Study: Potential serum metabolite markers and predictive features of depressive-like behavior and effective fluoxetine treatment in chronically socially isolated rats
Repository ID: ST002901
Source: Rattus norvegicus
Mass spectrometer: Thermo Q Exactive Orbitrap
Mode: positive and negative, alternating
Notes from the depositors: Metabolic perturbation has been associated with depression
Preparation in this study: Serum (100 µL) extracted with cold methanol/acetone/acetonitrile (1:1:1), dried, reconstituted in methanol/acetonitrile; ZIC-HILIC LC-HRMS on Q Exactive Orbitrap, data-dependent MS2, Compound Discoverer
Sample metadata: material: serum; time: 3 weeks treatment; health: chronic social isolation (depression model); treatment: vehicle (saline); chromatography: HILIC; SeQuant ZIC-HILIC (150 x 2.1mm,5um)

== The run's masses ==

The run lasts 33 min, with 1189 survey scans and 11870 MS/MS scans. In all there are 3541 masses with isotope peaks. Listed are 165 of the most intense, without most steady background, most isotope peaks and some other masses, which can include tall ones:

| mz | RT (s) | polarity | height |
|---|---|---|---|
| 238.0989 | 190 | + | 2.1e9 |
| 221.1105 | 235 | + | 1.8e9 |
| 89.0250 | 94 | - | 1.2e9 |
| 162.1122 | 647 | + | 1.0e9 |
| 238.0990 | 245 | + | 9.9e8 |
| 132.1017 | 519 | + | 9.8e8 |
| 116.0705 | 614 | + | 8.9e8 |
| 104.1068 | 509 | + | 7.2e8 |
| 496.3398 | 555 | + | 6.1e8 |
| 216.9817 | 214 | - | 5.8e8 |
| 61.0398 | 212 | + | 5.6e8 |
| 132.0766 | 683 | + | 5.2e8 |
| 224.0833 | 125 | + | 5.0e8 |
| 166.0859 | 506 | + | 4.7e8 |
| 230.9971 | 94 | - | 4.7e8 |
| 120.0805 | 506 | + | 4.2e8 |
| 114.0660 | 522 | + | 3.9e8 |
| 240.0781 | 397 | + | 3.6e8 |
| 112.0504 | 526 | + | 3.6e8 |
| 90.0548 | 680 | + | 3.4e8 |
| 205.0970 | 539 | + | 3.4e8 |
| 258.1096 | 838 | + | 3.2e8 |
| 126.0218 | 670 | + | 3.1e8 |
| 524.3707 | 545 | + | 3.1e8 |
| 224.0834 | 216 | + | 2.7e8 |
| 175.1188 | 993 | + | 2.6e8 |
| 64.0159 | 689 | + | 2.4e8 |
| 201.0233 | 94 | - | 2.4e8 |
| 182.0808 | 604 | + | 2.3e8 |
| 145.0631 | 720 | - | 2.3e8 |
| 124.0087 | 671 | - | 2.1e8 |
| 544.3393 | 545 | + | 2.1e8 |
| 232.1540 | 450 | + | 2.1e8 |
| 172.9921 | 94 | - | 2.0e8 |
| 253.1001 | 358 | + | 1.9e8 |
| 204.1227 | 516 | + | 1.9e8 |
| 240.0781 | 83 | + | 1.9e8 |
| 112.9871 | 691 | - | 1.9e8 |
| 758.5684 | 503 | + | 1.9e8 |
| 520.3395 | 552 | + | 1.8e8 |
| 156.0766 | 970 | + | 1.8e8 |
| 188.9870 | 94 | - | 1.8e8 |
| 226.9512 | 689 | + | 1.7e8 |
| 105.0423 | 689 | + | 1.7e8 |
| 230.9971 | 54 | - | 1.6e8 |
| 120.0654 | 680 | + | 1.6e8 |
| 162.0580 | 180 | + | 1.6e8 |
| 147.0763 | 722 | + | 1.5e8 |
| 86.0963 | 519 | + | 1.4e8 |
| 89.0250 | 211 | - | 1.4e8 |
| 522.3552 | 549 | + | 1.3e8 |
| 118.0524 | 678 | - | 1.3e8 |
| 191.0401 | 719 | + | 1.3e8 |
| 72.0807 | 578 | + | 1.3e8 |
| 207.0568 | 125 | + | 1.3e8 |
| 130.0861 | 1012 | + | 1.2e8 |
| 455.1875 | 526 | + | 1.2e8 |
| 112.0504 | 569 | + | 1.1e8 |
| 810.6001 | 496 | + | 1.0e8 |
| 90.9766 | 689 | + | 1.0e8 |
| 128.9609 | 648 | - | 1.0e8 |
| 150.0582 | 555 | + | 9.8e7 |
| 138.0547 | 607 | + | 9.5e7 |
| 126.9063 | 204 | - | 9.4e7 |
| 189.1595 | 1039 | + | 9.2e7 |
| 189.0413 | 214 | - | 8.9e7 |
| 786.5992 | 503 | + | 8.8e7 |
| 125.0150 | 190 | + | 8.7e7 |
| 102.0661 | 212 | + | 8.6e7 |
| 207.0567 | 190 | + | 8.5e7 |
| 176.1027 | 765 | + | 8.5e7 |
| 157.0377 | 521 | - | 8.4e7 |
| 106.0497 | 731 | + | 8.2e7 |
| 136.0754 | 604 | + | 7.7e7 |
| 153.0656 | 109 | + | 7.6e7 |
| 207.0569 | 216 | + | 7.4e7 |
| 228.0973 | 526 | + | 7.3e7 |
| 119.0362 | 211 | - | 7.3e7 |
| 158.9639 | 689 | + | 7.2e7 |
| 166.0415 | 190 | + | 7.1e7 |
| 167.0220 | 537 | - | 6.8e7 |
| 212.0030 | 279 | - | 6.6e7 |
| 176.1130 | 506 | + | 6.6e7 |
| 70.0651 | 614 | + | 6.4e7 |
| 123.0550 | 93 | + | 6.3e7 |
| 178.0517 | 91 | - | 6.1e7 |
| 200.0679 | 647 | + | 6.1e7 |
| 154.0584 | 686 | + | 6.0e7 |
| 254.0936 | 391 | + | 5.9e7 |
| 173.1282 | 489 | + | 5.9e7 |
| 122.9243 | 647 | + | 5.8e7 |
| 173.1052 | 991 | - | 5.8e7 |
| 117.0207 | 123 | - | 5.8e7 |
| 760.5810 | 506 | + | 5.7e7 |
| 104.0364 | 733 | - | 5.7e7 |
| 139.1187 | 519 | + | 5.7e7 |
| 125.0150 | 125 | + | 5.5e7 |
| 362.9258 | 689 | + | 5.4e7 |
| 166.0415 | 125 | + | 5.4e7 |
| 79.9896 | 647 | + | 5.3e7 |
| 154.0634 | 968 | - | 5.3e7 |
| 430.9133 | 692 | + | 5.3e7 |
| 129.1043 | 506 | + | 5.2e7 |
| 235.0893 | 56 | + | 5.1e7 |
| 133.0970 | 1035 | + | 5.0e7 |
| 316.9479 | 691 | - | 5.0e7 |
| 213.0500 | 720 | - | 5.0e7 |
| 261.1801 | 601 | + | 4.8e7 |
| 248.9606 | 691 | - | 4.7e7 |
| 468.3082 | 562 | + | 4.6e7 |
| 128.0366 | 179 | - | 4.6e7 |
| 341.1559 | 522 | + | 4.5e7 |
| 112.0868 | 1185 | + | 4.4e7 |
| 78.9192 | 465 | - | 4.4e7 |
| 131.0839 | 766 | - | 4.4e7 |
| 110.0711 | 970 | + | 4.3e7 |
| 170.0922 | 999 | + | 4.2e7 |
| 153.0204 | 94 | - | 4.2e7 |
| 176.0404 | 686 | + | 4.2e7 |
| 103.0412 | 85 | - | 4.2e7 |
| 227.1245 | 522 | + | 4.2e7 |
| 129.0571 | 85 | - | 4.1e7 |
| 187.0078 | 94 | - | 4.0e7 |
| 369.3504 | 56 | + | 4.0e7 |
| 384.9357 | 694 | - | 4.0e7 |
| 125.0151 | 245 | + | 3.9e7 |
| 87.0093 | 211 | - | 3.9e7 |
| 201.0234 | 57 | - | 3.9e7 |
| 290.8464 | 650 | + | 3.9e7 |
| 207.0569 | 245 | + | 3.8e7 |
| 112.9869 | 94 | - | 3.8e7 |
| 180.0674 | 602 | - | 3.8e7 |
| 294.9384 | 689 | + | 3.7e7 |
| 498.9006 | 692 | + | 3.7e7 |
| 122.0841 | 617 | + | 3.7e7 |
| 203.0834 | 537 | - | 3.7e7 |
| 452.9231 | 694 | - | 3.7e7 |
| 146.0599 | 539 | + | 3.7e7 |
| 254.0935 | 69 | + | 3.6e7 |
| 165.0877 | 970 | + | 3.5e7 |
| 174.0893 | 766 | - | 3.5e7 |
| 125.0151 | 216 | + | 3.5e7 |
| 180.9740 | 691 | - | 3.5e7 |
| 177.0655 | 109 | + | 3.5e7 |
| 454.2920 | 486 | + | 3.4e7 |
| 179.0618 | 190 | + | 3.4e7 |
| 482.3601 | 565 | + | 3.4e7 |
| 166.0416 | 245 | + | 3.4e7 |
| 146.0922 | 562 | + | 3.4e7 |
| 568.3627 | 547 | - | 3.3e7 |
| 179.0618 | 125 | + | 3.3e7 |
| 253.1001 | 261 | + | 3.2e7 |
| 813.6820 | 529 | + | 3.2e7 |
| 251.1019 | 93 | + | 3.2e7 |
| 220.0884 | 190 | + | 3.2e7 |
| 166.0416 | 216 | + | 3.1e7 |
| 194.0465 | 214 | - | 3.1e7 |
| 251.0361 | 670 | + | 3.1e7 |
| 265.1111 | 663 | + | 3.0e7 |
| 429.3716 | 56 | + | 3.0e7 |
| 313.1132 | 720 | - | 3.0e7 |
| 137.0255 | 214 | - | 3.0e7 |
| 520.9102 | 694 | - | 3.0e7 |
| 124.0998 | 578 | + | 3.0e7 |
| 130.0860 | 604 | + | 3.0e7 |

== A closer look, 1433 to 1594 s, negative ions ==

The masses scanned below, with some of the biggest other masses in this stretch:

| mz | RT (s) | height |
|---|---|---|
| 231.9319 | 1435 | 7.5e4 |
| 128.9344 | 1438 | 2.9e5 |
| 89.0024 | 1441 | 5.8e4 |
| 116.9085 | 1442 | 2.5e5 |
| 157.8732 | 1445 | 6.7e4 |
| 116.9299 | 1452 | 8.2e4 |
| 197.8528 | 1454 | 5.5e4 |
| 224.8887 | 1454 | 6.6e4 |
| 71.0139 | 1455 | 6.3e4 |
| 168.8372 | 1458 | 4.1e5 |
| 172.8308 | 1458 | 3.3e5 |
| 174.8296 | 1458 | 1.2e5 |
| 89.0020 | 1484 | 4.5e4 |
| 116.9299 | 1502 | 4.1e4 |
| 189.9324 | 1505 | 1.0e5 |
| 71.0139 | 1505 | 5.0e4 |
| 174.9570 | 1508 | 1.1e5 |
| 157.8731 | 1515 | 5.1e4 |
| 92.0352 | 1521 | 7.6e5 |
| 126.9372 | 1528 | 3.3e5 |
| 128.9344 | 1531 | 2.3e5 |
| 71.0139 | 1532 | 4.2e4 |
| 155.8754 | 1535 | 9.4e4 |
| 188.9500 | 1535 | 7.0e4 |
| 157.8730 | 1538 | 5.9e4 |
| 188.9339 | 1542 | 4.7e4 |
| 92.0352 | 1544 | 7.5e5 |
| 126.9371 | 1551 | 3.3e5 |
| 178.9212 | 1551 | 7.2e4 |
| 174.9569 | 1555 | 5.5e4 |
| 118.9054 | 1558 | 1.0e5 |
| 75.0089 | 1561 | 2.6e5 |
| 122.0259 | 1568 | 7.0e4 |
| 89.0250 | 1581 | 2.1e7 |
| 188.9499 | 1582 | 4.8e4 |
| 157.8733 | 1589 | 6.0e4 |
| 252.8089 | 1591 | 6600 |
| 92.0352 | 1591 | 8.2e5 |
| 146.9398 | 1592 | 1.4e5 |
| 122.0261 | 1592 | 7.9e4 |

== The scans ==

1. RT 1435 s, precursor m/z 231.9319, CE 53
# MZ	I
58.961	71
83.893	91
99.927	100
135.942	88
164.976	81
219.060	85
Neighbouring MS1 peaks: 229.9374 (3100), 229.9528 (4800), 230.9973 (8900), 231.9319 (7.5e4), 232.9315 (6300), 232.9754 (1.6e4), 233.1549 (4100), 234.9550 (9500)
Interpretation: Likely inorganic or metal-containing ion.

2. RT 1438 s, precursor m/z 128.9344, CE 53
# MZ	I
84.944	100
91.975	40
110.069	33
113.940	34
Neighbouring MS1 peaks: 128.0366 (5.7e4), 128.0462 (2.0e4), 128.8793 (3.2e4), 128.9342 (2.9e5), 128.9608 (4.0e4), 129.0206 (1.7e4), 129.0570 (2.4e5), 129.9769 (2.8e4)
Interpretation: Likely inorganic or metal-containing ion. The spectrum may be mixed.

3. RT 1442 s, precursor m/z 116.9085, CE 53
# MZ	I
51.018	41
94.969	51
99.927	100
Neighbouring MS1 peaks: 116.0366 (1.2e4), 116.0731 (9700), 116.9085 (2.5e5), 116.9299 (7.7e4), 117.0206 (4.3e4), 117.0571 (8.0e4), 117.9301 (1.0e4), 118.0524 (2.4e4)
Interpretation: Likely inorganic or metal-containing ion. A better scan would help confirm this.

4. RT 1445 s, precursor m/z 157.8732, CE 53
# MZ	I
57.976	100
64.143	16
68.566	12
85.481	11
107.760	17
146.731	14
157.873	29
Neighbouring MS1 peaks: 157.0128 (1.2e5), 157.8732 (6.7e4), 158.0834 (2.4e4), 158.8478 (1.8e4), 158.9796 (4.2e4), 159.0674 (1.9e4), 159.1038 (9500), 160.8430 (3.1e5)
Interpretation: Likely inorganic or metal-containing ion. A better scan would help confirm this.

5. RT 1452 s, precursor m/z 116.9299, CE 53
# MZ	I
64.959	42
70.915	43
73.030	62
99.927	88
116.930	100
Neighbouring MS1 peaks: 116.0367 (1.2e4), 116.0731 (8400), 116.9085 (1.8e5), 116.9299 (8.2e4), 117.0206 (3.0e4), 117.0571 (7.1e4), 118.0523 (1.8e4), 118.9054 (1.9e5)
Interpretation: Likely inorganic or metal-containing ion. The spectrum may be mixed.

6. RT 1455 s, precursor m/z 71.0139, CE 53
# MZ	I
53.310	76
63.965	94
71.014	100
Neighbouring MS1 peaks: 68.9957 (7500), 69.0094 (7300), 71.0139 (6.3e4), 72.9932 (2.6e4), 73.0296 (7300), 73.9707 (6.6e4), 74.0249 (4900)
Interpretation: Best ion formula, uncertain: C3H3O2-. This ion alone may not settle the call. Much of the strong signal is not assigned to this ion.

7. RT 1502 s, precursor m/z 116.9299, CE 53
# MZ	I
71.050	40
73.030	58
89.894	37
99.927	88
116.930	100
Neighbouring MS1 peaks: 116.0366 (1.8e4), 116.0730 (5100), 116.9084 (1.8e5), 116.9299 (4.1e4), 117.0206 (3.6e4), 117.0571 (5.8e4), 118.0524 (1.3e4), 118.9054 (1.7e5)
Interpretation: Likely inorganic or metal-containing ion. A better scan would help confirm this. The spectrum may be mixed.

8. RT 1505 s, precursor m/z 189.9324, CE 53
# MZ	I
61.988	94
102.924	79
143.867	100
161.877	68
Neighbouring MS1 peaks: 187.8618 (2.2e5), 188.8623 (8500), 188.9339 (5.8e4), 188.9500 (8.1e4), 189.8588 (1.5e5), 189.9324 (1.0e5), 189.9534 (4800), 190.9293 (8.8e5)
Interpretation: Likely inorganic or metal-containing ion. The spectrum may be mixed.

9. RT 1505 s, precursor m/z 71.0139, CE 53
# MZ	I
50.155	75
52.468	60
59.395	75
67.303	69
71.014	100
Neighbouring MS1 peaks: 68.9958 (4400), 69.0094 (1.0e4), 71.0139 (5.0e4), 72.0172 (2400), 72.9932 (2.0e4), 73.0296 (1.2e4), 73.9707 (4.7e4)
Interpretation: Best ion formula, uncertain: C3H3O2-. This ion alone may not settle the call. Much of the strong signal is not assigned to this ion.

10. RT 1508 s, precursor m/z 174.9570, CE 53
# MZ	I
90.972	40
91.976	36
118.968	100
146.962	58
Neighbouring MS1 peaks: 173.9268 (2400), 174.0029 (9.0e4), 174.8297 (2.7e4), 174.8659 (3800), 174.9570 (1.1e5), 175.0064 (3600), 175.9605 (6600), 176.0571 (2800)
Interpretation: Likely inorganic or metal-containing ion. A better scan would help confirm this.

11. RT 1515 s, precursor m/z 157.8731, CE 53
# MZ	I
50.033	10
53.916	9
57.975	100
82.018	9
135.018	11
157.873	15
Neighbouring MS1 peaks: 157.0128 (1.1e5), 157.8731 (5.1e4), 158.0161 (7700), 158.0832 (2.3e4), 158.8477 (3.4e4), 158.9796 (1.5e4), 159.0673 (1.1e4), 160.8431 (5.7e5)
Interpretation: Likely inorganic or metal-containing ion. A better scan would help confirm this.

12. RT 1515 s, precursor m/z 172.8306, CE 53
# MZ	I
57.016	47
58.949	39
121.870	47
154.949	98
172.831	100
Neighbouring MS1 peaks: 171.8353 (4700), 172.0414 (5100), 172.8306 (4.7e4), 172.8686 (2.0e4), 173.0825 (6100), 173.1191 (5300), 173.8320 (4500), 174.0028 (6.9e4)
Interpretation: Likely inorganic or metal-containing ion.

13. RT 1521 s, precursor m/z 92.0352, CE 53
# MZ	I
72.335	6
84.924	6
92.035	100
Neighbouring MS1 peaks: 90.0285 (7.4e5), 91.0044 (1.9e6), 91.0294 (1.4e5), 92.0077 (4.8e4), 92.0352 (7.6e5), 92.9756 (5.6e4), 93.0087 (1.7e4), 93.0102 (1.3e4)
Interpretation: Best ion formula, uncertain: C2H6NO3-. A better scan would help confirm this.

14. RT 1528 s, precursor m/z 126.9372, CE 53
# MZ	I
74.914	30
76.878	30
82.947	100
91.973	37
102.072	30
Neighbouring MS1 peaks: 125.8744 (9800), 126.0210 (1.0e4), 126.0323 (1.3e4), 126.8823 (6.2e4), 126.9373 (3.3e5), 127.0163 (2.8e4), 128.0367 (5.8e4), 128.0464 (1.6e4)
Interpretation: Likely inorganic or metal-containing ion.

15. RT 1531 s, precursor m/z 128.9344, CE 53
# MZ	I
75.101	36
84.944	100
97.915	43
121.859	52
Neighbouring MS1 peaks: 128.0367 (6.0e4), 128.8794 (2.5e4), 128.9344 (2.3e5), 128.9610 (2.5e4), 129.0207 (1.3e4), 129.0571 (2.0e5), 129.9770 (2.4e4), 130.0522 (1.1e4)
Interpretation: Likely inorganic or metal-containing ion. The spectrum may be mixed.

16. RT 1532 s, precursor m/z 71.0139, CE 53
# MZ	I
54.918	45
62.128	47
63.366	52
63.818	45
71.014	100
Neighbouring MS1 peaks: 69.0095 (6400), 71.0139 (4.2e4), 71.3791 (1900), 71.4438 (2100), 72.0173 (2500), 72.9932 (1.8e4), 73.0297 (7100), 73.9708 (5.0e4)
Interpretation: Best ion formula, uncertain: C3H3O2-. This ion alone may not settle the call. Much of the strong signal is not assigned to this ion.

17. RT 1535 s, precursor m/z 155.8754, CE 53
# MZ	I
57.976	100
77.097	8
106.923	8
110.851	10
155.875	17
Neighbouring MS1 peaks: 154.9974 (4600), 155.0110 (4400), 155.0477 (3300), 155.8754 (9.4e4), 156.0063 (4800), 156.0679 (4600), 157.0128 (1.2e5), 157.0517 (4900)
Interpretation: Likely inorganic or metal-containing ion.

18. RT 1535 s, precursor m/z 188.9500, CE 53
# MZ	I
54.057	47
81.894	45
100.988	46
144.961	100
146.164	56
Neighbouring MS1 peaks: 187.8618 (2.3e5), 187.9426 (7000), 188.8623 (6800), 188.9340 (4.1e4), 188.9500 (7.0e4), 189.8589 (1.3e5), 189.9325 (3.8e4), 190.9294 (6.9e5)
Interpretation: Likely inorganic or metal-containing ion.

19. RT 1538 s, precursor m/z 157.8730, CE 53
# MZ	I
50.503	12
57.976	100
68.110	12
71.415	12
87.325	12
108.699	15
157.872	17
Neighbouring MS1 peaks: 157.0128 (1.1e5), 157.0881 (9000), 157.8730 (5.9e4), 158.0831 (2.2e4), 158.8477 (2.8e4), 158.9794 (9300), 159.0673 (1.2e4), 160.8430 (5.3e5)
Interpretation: Likely inorganic or metal-containing ion. A better scan would help confirm this.

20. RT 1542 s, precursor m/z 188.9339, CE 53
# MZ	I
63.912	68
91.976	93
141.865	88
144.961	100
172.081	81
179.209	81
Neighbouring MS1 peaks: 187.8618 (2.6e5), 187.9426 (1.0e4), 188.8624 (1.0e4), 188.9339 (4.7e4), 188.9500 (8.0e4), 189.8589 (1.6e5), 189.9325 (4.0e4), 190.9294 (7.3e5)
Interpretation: Likely inorganic or metal-containing ion. The spectrum may be mixed.

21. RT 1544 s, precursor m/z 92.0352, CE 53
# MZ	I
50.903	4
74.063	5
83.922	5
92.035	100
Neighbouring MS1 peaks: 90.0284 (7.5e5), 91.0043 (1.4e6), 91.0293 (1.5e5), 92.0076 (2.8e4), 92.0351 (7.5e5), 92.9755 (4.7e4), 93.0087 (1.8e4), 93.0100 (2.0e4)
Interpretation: Best ion formula, uncertain: C2H6NO3-.

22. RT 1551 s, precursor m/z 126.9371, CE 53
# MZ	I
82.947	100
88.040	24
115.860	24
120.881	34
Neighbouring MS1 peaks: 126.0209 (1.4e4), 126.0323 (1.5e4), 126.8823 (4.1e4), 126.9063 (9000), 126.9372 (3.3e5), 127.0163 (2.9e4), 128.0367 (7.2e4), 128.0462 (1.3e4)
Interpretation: Likely inorganic or metal-containing ion.

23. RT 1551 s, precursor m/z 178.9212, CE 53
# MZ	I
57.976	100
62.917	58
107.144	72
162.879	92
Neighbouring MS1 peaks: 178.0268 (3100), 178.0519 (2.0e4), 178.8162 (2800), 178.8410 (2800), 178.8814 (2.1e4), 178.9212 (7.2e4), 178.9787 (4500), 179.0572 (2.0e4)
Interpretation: Likely inorganic or metal-containing ion.

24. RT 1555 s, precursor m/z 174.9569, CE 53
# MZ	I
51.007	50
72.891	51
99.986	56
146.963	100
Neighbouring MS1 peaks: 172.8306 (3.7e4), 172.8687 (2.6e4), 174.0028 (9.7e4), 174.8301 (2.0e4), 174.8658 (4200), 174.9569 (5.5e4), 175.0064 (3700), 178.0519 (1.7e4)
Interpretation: Likely inorganic or metal-containing ion.

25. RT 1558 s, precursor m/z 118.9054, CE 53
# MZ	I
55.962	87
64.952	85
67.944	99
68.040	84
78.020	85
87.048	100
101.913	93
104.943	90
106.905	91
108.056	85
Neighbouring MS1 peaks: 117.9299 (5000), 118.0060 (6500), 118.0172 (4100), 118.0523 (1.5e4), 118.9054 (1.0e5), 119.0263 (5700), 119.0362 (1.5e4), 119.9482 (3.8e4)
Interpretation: Likely inorganic or metal-containing ion.

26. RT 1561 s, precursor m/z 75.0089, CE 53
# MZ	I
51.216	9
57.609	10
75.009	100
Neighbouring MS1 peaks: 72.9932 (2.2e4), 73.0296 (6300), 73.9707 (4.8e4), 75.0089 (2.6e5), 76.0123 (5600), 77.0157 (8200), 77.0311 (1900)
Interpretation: Composition C2H3O3-; not identified further. A better scan would help confirm this.

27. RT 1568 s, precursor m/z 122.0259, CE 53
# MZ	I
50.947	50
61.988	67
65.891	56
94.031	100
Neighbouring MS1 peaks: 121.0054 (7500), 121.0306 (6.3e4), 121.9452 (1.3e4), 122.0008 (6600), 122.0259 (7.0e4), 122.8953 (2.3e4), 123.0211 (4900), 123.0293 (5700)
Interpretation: Likely inorganic or metal-containing ion.

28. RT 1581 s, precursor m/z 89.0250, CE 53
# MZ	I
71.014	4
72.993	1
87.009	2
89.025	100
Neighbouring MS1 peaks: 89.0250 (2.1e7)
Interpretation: Likely formula C3H6O3 ([M-H]-, ion C3H5O3-).
Peak formulas, by exact mass:
71.014 = C3H3O2-
72.993 = C2HO3-
89.025 = C3H5O3- (precursor)
Structure candidates for C3H6O3 [M-H]-, most likely first:
0.17 Lactic acid, CC(O)C(=O)O
0.08 1,1-dihydroxypropan-2-one, CC(=O)C(O)O
0.06 Dihydroxyacetone, O=C(CO)CO
0.05 prop-2-ene-1,1,2-triol, C=C(O)C(O)O
0.04 3,3-dihydroxypropanal, O=CCC(O)O
0.60 something else

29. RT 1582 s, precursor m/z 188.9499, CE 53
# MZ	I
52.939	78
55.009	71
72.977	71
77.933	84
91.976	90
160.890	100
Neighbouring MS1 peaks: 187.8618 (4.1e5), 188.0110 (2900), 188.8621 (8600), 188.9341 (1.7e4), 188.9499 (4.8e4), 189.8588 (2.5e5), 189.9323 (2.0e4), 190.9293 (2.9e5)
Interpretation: Likely inorganic or metal-containing ion.

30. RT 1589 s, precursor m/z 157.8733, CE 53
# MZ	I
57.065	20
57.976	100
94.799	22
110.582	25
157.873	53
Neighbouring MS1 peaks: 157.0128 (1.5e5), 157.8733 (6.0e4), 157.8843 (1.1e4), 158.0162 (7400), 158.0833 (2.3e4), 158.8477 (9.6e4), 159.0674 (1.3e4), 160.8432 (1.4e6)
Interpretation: Likely inorganic or metal-containing ion. A better scan would help confirm this.

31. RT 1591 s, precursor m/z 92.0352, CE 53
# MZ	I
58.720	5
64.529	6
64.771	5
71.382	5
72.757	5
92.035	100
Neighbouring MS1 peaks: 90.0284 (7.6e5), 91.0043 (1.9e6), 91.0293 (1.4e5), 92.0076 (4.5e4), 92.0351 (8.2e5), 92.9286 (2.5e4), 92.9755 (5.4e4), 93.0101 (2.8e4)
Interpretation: Composition C2H6NO3-; not identified further. A better scan would help confirm this.

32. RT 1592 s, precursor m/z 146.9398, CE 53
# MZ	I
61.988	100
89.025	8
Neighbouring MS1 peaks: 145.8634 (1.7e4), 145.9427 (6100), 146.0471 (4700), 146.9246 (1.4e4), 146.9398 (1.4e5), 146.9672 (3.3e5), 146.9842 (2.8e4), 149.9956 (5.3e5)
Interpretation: Likely inorganic or metal-containing ion. A better scan would help confirm this. The spectrum may be mixed.

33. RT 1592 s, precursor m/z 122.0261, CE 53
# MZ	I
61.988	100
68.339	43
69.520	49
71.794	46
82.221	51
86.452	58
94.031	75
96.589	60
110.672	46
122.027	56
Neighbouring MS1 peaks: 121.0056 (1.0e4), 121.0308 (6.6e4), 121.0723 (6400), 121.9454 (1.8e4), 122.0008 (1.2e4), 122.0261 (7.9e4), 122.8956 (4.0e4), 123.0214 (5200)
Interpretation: Likely inorganic or metal-containing ion. A better scan would help confirm this.

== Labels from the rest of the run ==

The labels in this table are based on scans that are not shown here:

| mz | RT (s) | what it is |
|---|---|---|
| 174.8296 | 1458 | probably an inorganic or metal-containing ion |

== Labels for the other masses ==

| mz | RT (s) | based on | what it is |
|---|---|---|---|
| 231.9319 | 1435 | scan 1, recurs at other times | probably an inorganic or metal-containing ion (perhaps background, or a peak's tail) |
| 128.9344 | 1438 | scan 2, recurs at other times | probably an inorganic or metal-containing ion (perhaps background, or a peak's tail) |
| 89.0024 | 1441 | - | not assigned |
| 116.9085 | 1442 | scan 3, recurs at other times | probably an inorganic or metal-containing ion (perhaps background, or a peak's tail) |
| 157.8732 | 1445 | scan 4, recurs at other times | probably an inorganic or metal-containing ion (perhaps background, or a peak's tail) |
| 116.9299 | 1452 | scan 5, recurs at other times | probably an inorganic or metal-containing ion (perhaps background, or a peak's tail) |
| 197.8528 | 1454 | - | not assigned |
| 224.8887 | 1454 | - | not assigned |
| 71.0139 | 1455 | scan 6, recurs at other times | tentatively C3H3O2- (the spectrum may be mixed) (perhaps background, or a peak's tail) |
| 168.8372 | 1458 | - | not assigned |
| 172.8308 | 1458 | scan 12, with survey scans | probably an isotope peak of 170.8342 |
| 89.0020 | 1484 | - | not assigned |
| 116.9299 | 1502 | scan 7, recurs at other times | probably an inorganic or metal-containing ion (perhaps background, or a peak's tail) |
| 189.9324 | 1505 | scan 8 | probably an inorganic or metal-containing ion |
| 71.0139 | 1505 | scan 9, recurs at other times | tentatively C3H3O2- (the spectrum may be mixed) (perhaps background, or a peak's tail) |
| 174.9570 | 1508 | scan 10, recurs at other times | probably an inorganic or metal-containing ion (perhaps background, or a peak's tail) |
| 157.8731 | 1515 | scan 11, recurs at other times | probably an inorganic or metal-containing ion (perhaps background, or a peak's tail) |
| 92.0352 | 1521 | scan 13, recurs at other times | tentatively C2H6NO3- (perhaps background, or a peak's tail) |
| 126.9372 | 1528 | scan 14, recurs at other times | probably an inorganic or metal-containing ion (perhaps background, or a peak's tail) |
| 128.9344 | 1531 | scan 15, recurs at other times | probably an inorganic or metal-containing ion (perhaps background, or a peak's tail) |
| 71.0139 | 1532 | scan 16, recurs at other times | tentatively C3H3O2- (the spectrum may be mixed) (perhaps background, or a peak's tail) |
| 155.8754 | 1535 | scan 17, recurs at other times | probably an inorganic or metal-containing ion (perhaps background, or a peak's tail) |
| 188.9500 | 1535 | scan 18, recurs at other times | probably an inorganic or metal-containing ion (perhaps background, or a peak's tail) |
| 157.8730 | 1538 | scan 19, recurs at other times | probably an inorganic or metal-containing ion (perhaps background, or a peak's tail) |
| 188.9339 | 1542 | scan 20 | probably an inorganic or metal-containing ion |
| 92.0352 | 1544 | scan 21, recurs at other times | tentatively C2H6NO3- (perhaps background, or a peak's tail) |
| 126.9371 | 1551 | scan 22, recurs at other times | probably an inorganic or metal-containing ion (perhaps background, or a peak's tail) |
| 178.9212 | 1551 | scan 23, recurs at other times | probably an inorganic or metal-containing ion (perhaps background, or a peak's tail) |
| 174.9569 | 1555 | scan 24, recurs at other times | probably an inorganic or metal-containing ion (perhaps background, or a peak's tail) |
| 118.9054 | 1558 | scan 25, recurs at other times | probably an inorganic or metal-containing ion (perhaps background, or a peak's tail) |
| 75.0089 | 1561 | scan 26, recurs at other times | probably C2H3O3- (perhaps background, or a peak's tail) |
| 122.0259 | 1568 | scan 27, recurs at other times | probably an inorganic or metal-containing ion (perhaps background, or a peak's tail) |
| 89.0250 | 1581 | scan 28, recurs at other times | probably C3H6O3 [M-H]- (perhaps background, or a peak's tail) |
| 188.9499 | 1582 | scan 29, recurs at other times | probably an inorganic or metal-containing ion (perhaps background, or a peak's tail) |
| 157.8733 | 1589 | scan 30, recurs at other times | probably an inorganic or metal-containing ion (perhaps background, or a peak's tail) |
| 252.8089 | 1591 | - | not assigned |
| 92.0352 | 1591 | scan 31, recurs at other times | probably C2H6NO3- (perhaps background, or a peak's tail) |
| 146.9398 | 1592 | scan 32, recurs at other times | probably an inorganic or metal-containing ion (perhaps background, or a peak's tail) |
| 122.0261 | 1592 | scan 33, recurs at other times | probably an inorganic or metal-containing ion (perhaps background, or a peak's tail) |